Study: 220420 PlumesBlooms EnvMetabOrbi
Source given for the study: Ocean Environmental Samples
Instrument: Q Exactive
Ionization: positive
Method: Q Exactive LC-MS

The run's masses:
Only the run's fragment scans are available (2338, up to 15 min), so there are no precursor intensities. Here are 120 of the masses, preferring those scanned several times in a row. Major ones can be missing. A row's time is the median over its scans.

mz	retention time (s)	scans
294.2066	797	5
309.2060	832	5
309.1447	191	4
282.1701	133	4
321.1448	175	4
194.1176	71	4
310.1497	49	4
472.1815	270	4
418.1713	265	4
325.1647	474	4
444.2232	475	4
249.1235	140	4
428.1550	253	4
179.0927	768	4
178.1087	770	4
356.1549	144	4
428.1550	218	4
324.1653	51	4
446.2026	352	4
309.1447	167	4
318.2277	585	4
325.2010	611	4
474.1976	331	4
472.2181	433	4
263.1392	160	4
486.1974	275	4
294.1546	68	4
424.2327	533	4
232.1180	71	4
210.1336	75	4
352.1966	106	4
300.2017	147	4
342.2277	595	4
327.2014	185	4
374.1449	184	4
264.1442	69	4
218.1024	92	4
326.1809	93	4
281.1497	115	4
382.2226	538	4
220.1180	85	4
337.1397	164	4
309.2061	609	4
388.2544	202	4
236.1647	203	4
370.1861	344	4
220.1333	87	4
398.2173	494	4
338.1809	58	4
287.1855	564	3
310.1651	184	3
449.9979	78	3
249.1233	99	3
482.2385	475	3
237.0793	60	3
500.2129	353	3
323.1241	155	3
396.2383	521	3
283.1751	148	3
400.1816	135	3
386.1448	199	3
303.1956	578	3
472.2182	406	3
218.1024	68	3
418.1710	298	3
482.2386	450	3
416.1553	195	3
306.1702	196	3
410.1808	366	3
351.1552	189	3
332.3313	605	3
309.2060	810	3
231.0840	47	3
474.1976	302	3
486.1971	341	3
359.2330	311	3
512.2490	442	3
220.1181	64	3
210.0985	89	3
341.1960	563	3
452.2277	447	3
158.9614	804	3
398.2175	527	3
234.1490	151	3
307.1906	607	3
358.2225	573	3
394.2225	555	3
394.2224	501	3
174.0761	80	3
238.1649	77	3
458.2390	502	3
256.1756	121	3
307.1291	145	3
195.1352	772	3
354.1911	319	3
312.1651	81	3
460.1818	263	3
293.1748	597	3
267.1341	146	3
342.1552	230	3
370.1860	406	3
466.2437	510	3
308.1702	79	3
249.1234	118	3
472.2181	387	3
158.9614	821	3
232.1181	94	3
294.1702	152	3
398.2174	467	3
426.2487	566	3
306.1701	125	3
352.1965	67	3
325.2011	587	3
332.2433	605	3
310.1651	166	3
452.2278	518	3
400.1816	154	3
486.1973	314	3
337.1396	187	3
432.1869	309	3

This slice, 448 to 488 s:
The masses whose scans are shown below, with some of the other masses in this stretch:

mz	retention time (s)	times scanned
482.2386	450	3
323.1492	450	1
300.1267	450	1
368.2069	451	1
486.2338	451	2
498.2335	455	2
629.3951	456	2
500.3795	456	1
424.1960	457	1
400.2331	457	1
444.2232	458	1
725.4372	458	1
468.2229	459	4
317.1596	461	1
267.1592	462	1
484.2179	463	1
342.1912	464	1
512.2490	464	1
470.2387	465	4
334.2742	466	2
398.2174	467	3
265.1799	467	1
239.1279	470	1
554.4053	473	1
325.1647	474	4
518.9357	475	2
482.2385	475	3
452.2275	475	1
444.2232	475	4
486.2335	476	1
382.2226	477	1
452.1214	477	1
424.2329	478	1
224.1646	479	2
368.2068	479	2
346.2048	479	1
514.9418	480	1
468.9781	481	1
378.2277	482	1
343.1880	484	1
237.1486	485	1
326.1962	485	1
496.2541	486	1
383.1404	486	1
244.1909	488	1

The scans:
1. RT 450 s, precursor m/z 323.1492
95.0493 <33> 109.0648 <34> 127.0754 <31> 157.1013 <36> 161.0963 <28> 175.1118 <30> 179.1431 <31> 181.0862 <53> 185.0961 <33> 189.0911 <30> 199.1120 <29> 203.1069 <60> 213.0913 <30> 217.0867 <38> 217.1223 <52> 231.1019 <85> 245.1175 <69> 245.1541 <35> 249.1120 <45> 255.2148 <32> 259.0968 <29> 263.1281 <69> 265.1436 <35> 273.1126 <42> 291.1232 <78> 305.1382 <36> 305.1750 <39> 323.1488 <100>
Ion C17H23O6+, likely [M+H]+ of C17H22O6; structure open.
Assigned peaks:
323.1488 precursor
305.1382 C17H21O5+ loss of H2O
291.1232 C16H19O5+ loss of CH4O
273.1126 C16H17O4+
265.1436 C15H21O4+ loss of C2H2O2
263.1281 C15H19O4+ loss of C2H4O2
259.0968 C15H15O4+
249.1120 C14H17O4+ loss of C3H6O2
245.1541 C16H21O2+ loss of CH2O4
245.1175 C15H17O3+ loss of C2H6O3
231.1019 C14H15O3+ loss of C3H8O3
217.1223 C14H17O2+
217.0867 C13H13O3+
213.0913 C14H13O2+
203.1069 C13H15O2+
199.1120 C14H15O+
189.0911 C12H13O2+
185.0961 C13H13O+
181.0862 C10H13O3+
179.1431 C12H19O+
175.1118 C12H15O+
161.0963 C11H13O+
157.1013 C12H13+
127.0754 C7H11O2+
109.0648 C7H9O+
95.0493 C6H7O+

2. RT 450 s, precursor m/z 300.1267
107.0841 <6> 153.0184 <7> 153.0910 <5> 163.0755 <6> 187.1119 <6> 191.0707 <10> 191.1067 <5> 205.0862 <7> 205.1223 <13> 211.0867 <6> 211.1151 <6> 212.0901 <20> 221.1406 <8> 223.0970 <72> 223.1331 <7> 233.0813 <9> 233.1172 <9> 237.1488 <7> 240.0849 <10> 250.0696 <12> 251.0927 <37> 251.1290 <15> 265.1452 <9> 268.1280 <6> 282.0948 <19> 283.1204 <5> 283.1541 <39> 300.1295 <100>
Likely calcium adduct ion: CaC16H22NO2+.

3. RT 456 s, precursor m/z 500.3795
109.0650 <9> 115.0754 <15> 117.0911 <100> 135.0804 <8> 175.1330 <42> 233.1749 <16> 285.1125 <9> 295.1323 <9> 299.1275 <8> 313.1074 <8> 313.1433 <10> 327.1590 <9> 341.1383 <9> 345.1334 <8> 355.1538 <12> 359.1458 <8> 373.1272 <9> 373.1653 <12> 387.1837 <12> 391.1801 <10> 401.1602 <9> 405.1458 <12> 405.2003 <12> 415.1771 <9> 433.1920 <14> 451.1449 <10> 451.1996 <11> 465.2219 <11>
Tentatively PPG (8), CC(O)COC(C)COC(C)COC(C)COC(C)COC(C)COC(C)COC(C)CO (C24H50O9, [M+NH4]+). Likely class: Organooxygen compounds.
Assigned peaks:
233.1749 C12H25O4+
175.1330 C9H19O3+
135.0804 C9H11O+
117.0911 C6H13O2+
115.0754 C6H11O2+
109.0650 C7H9O+
Possible structures for C24H50O9 [M+NH4]+ (probability):
PPG (8), CC(O)COC(C)COC(C)COC(C)COC(C)COC(C)COC(C)COC(C)CO 54%
none of these 46%

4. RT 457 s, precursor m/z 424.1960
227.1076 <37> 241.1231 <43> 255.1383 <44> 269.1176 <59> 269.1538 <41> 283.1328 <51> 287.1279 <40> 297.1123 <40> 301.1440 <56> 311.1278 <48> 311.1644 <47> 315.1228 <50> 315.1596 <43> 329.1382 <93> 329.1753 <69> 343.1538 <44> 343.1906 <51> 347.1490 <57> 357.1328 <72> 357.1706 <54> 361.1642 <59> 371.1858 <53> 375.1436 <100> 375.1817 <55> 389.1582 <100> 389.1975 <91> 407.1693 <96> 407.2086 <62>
Ion C21H30NO8+, likely [M+NH4]+ of C21H26O8; structure open.
Assigned peaks:
375.1436 C20H23O7+
361.1642 C20H25O6+ loss of CH5NO2
357.1328 C20H21O6+
347.1490 C19H23O6+ loss of C2H7NO2
343.1538 C20H23O5+
329.1753 C20H25O4+ loss of CH5NO4
329.1382 C19H21O5+
315.1596 C19H23O4+
315.1228 C18H19O5+
311.1644 C20H23O3+
311.1278 C19H19O4+
301.1440 C18H21O4+
297.1123 C18H17O4+
287.1279 C17H19O4+
283.1328 C18H19O3+
269.1538 C18H21O2+
255.1383 C17H19O2+
241.1231 C16H17O2+
227.1076 C15H15O2+

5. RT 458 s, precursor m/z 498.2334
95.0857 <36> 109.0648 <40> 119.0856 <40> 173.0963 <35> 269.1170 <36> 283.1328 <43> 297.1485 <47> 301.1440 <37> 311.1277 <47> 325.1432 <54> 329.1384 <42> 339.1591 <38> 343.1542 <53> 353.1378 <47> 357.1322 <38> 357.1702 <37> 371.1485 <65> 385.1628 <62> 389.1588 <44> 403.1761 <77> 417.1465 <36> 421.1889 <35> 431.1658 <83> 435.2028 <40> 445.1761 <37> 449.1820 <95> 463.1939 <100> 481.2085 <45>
Best ion formula, uncertain: C24H36NO10+.
Assigned peaks:
481.2085 C24H33O10+ loss of NH3
449.1820 C23H29O9+
435.2028 C23H31O8+ loss of CH5NO2
403.1761 C22H27O7+
371.1485 C21H23O6+
357.1702 C21H25O5+
353.1378 C21H21O5+
339.1591 C21H23O4+
301.1440 C18H21O4+
269.1170 C17H17O3+
173.0963 C12H13O+
119.0856 C9H11+
109.0648 C7H9O+
95.0857 C7H11+

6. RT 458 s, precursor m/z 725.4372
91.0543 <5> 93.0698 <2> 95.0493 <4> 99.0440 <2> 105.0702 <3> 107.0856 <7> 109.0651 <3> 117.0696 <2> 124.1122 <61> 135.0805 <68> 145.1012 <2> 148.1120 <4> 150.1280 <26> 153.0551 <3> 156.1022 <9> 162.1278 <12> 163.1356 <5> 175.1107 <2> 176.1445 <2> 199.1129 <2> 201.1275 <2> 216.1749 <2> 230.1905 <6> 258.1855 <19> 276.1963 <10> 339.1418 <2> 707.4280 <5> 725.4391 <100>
Candidate ion formulas, none certain: C41H61N2O9+, score 0.57. Top candidate: [M+H]+ of C41H60N2O9. Under C41H61N2O9+: fragment formulas: 707.4280 C41H59N2O8+, 276.1963 C17H26NO2+, 258.1855 C17H24NO+, 230.1905 C16H24N+, 162.1278 C11H16N+, 156.1022 C8H14NO2+, 153.0551 C8H9O3+, 150.1280 C10H16N+, 148.1120 C10H14N+, 135.0805 C9H11O+, 124.1122 C8H14N+, 109.0651 C7H9O+, 107.0856 C8H11+, 105.0702 C8H9+, 95.0493 C6H7O+, 91.0543 C7H7+. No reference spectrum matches.

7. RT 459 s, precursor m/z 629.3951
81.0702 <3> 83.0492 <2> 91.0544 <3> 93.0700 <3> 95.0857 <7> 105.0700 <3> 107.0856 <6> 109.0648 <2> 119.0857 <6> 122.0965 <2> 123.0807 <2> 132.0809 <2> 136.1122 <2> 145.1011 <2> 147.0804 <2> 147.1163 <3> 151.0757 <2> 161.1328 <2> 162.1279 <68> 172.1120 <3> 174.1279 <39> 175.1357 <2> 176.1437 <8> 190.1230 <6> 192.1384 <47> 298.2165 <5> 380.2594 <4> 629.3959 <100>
Low-mass fragments fit 174.1279 C12H16N+, 162.1279 C11H16N+, 119.0857 C9H11+, 107.0856 C8H11+, 105.0700 C8H9+, 95.0857 C7H11+, 93.0700 C7H9+. Candidate ion formulas, none certain: C39H53N2O5+, score 0.48. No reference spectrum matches.

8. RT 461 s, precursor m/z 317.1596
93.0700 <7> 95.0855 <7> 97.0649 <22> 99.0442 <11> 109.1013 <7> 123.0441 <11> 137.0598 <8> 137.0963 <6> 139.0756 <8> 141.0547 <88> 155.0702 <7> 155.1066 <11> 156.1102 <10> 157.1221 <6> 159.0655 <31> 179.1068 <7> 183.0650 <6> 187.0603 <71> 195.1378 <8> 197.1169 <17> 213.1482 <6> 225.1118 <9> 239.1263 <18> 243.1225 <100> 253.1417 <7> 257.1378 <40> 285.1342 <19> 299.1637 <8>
Ion C15H25O7+, likely [M+H]+ of C15H24O7; structure open.
Assigned peaks:
285.1342 C14H21O6+ loss of CH4O
257.1378 C13H21O5+ loss of C2H4O2
243.1225 C12H19O5+ loss of C3H6O2
225.1118 C12H17O4+ loss of C3H8O3
213.1482 C12H21O3+
197.1169 C11H17O3+
195.1378 C12H19O2+
187.0603 C8H11O5+
183.0650 C9H11O4+
179.1068 C11H15O2+
159.0655 C7H11O4+
157.1221 C9H17O2+
155.1066 C9H15O2+
155.0702 C8H11O3+
141.0547 C7H9O3+
139.0756 C8H11O2+
137.0963 C9H13O+
137.0598 C8H9O2+
123.0441 C7H7O2+
109.1013 C8H13+
99.0442 C5H7O2+
97.0649 C6H9O+
95.0855 C7H11+
93.0700 C7H9+

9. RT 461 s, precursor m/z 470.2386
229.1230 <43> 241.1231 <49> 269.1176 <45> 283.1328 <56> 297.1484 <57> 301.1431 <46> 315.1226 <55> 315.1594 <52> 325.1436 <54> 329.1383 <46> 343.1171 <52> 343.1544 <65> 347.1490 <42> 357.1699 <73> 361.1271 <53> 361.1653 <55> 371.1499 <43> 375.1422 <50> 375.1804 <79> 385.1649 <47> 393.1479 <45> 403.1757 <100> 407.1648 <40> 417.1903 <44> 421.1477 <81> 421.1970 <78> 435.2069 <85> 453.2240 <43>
Composition C23H36NO9+; not identified further.

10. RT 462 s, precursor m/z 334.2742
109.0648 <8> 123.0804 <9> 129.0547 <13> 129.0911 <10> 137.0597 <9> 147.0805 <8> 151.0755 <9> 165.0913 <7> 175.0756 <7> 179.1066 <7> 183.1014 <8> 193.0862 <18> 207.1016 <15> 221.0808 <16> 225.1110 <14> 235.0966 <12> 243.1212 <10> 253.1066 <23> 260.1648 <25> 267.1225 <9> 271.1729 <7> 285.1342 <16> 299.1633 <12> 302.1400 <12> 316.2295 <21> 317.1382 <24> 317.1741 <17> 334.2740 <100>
Low-mass fragments fit 165.0913 C10H13O2+, 151.0755 C9H11O2+, 129.0911 C7H13O2+, 129.0547 C6H9O3+, 123.0804 C8H11O+, 109.0648 C7H9O+. No formula scored well. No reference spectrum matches.

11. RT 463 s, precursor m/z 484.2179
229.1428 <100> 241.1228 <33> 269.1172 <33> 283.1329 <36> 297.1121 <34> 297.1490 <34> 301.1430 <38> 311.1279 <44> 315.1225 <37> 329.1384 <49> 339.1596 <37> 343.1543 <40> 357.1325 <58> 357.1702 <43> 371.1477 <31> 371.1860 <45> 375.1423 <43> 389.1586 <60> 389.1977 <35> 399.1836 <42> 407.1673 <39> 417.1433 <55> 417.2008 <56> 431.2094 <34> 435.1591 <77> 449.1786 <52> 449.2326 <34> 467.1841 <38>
Composition C23H34NO10+; not identified further. A better scan would help confirm this.

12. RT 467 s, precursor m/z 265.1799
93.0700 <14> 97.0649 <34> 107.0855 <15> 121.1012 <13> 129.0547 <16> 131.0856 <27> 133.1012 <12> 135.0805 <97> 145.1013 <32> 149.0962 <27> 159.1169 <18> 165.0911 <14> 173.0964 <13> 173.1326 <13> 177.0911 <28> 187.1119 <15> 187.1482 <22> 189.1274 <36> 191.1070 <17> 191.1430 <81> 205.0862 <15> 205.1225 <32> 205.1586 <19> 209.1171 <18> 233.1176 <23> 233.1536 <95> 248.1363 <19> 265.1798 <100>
Ion C16H25O3+, likely [M+H]+ of C16H24O3; structure open.
Assigned peaks:
265.1798 precursor
233.1536 C15H21O2+ loss of CH4O
209.1171 C12H17O3+ loss of C4H8
205.1586 C14H21O+ loss of C2H4O2
205.1225 C13H17O2+ loss of C3H8O
191.1430 C13H19O+ loss of C3H6O2
191.1070 C12H15O2+ loss of C4H10O
189.1274 C13H17O+ loss of C3H8O2
187.1482 C14H19+ loss of C2H6O3
187.1119 C13H15O+
177.0911 C11H13O2+ loss of C5H12O
173.1326 C13H17+ loss of C3H8O3
165.0911 C10H13O2+
159.1169 C12H15+
149.0962 C10H13O+
145.1013 C11H13+
135.0805 C9H11O+
133.1012 C10H13+
131.0856 C10H11+
129.0547 C6H9O3+
121.1012 C9H13+
107.0855 C8H11+
97.0649 C6H9O+
93.0700 C7H9+

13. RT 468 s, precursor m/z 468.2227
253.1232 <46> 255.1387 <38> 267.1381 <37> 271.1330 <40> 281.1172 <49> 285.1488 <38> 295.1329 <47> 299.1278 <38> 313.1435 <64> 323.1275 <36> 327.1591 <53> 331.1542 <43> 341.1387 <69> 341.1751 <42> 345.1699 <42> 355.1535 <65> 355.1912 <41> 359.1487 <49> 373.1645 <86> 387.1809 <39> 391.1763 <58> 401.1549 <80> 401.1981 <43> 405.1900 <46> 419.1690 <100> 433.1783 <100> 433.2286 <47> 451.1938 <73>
Ion C23H34NO9+, likely [M+NH4]+ of C23H30O9; structure open.
Assigned peaks:
391.1763 C21H27O7+ loss of C2H7NO2
387.1809 C22H27O6+
373.1645 C21H25O6+
359.1487 C20H23O6+
355.1912 C22H27O4+
355.1535 C21H23O5+
345.1699 C20H25O5+
341.1751 C21H25O4+
341.1387 C20H21O5+
331.1542 C19H23O5+
327.1591 C20H23O4+
323.1275 C20H19O4+
285.1488 C18H21O3+
271.1330 C17H19O3+
255.1387 C17H19O2+
253.1232 C17H17O2+

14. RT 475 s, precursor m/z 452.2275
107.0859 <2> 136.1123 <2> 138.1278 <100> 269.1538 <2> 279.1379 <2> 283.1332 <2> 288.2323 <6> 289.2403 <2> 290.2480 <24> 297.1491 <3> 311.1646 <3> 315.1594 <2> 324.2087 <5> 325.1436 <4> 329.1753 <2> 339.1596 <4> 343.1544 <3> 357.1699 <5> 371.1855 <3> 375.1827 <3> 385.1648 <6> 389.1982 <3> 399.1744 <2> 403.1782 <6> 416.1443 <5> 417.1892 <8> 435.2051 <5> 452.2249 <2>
Best ion formula, uncertain: C23H34NO8+.
Assigned peaks:
452.2249 precursor
385.1648 C22H25O6+
357.1699 C21H25O5+
290.2480 C19H32NO+
288.2323 C19H30NO+

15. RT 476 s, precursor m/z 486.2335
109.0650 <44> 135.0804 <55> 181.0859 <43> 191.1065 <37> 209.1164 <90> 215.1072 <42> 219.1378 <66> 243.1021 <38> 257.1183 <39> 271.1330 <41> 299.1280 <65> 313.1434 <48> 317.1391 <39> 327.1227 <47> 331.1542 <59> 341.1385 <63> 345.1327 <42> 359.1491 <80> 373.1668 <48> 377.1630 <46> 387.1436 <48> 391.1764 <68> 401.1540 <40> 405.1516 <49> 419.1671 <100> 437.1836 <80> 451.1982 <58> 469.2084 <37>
Ion C23H36NO10+, likely [M+NH4]+ of C23H32O10; structure open.
Assigned peaks:
469.2084 C23H33O10+ loss of NH3
391.1764 C21H27O7+
387.1436 C21H23O7+
359.1491 C20H23O6+
341.1385 C20H21O5+
257.1183 C16H17O3+
243.1021 C15H15O3+
219.1378 C14H19O2+
215.1072 C14H15O2+
191.1065 C12H15O2+
181.0859 C10H13O3+
135.0804 C9H11O+
109.0650 C7H9O+

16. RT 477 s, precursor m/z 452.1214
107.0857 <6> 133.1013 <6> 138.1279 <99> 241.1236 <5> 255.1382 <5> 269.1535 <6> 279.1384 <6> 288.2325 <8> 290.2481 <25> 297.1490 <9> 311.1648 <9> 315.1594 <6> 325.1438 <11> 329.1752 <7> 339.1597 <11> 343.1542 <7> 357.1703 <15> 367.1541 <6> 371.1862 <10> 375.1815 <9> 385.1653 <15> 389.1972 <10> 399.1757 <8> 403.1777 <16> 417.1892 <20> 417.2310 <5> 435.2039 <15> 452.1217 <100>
Low-mass fragments fit 138.1279 C9H16N+, 133.1013 C10H13+, 107.0857 C8H11+. No formula scored well. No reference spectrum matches.

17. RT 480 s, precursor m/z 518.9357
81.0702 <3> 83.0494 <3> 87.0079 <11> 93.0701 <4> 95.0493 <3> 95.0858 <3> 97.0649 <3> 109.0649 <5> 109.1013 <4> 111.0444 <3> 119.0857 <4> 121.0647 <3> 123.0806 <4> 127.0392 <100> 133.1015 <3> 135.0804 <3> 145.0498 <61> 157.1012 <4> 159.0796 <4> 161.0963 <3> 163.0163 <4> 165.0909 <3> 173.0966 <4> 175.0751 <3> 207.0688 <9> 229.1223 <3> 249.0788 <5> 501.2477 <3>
Low-mass fragments fit 145.0498 C6H9O4+, 127.0392 C6H7O3+, 87.0079 C3H3O3+. No formula scored well. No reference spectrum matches.

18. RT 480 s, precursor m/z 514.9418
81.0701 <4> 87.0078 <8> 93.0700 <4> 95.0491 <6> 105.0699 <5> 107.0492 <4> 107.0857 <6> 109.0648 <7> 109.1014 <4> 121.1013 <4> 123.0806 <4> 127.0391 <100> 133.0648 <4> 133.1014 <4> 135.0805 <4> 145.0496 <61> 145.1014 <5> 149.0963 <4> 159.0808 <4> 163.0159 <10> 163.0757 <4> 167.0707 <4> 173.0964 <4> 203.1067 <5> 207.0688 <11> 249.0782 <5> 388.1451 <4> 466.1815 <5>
Low-mass fragments fit 145.1014 C11H13+, 145.0496 C6H9O4+, 127.0391 C6H7O3+, 109.0648 C7H9O+, 107.0857 C8H11+, 105.0699 C8H9+, 95.0491 C6H7O+, 87.0078 C3H3O3+. No formula scored well. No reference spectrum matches.

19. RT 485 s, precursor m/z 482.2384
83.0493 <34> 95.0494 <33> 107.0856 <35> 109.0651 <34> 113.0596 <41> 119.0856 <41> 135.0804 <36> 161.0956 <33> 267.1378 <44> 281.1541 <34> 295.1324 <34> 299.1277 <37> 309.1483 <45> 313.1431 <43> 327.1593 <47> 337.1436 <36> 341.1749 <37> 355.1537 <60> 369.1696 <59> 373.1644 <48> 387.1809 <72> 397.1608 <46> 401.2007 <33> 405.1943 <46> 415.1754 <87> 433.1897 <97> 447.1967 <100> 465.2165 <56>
Ion C24H36NO9+, likely [M+NH4]+ of C24H32O9; structure open.
Assigned peaks:
415.1754 C23H27O7+
387.1809 C22H27O6+
373.1644 C21H25O6+
369.1696 C22H25O5+
355.1537 C21H23O5+
341.1749 C21H25O4+
337.1436 C21H21O4+
161.0956 C11H13O+
135.0804 C9H11O+
119.0856 C9H11+
113.0596 C6H9O2+
109.0651 C7H9O+
107.0856 C8H11+
95.0494 C6H7O+
83.0493 C5H7O+

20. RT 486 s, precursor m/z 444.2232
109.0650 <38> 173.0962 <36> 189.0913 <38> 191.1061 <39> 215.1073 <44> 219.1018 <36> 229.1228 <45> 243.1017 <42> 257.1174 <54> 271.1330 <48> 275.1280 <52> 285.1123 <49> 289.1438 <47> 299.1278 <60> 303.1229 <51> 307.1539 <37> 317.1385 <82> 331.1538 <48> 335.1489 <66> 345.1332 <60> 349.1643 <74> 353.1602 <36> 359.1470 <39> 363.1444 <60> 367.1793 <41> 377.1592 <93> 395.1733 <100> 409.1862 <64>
Ion C21H34NO9+, likely [M+NH4]+ of C21H30O9; structure open.
Assigned peaks:
409.1862 C21H29O8+ loss of H2O + NH3
377.1592 C20H25O7+
363.1444 C19H23O7+
353.1602 C18H25O7+ loss of C3H9NO2
349.1643 C19H25O6+
345.1332 C19H21O6+
335.1489 C18H23O6+
331.1538 C19H23O5+
317.1385 C18H21O5+
307.1539 C17H23O5+
299.1278 C18H19O4+
243.1017 C15H15O3+
229.1228 C15H17O2+
219.1018 C13H15O3+
215.1073 C14H15O2+
191.1061 C12H15O2+
189.0913 C12H13O2+
173.0962 C12H13O+
109.0650 C7H9O+

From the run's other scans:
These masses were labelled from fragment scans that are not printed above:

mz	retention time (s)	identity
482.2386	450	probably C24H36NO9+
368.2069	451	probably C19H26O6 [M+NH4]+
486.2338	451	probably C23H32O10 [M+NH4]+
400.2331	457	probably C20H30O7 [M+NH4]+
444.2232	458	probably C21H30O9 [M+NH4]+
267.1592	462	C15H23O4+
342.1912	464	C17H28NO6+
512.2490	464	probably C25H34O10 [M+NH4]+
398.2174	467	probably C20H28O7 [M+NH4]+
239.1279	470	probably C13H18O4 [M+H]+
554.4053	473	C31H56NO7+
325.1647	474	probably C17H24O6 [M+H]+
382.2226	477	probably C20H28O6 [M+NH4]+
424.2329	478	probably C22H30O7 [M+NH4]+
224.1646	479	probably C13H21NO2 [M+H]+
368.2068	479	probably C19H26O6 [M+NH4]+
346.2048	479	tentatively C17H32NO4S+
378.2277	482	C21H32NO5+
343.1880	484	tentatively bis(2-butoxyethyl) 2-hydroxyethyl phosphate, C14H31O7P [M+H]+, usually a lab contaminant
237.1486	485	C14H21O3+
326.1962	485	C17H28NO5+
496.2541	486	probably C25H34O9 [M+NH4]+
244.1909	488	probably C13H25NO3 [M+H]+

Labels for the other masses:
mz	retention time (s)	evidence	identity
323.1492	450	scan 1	probably C17H22O6 [M+H]+
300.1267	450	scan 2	probably a calcium adduct ion
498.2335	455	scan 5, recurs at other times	tentatively C24H36NO10+ (perhaps background, or a peak's tail)
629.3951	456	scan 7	unlabelled
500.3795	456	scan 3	tentatively PPG (8), C24H50O9 [M+NH4]+, usually a lab contaminant
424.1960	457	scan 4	probably C21H26O8 [M+NH4]+
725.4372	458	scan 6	unlabelled
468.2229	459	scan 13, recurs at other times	probably C23H30O9 [M+NH4]+ (perhaps background, or a peak's tail)
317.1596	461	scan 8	probably C15H24O7 [M+H]+
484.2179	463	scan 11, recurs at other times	probably C23H34NO10+ (perhaps background, or a peak's tail)
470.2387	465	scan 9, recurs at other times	probably C23H36NO9+ (perhaps background, or a peak's tail)
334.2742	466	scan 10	unlabelled
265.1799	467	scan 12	probably C16H24O3 [M+H]+
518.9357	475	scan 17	unlabelled
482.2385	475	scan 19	probably C24H32O9 [M+NH4]+
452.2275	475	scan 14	tentatively C23H34NO8+
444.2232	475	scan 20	probably C21H30O9 [M+NH4]+
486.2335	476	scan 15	probably C23H32O10 [M+NH4]+
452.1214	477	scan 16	unlabelled
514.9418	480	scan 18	unlabelled
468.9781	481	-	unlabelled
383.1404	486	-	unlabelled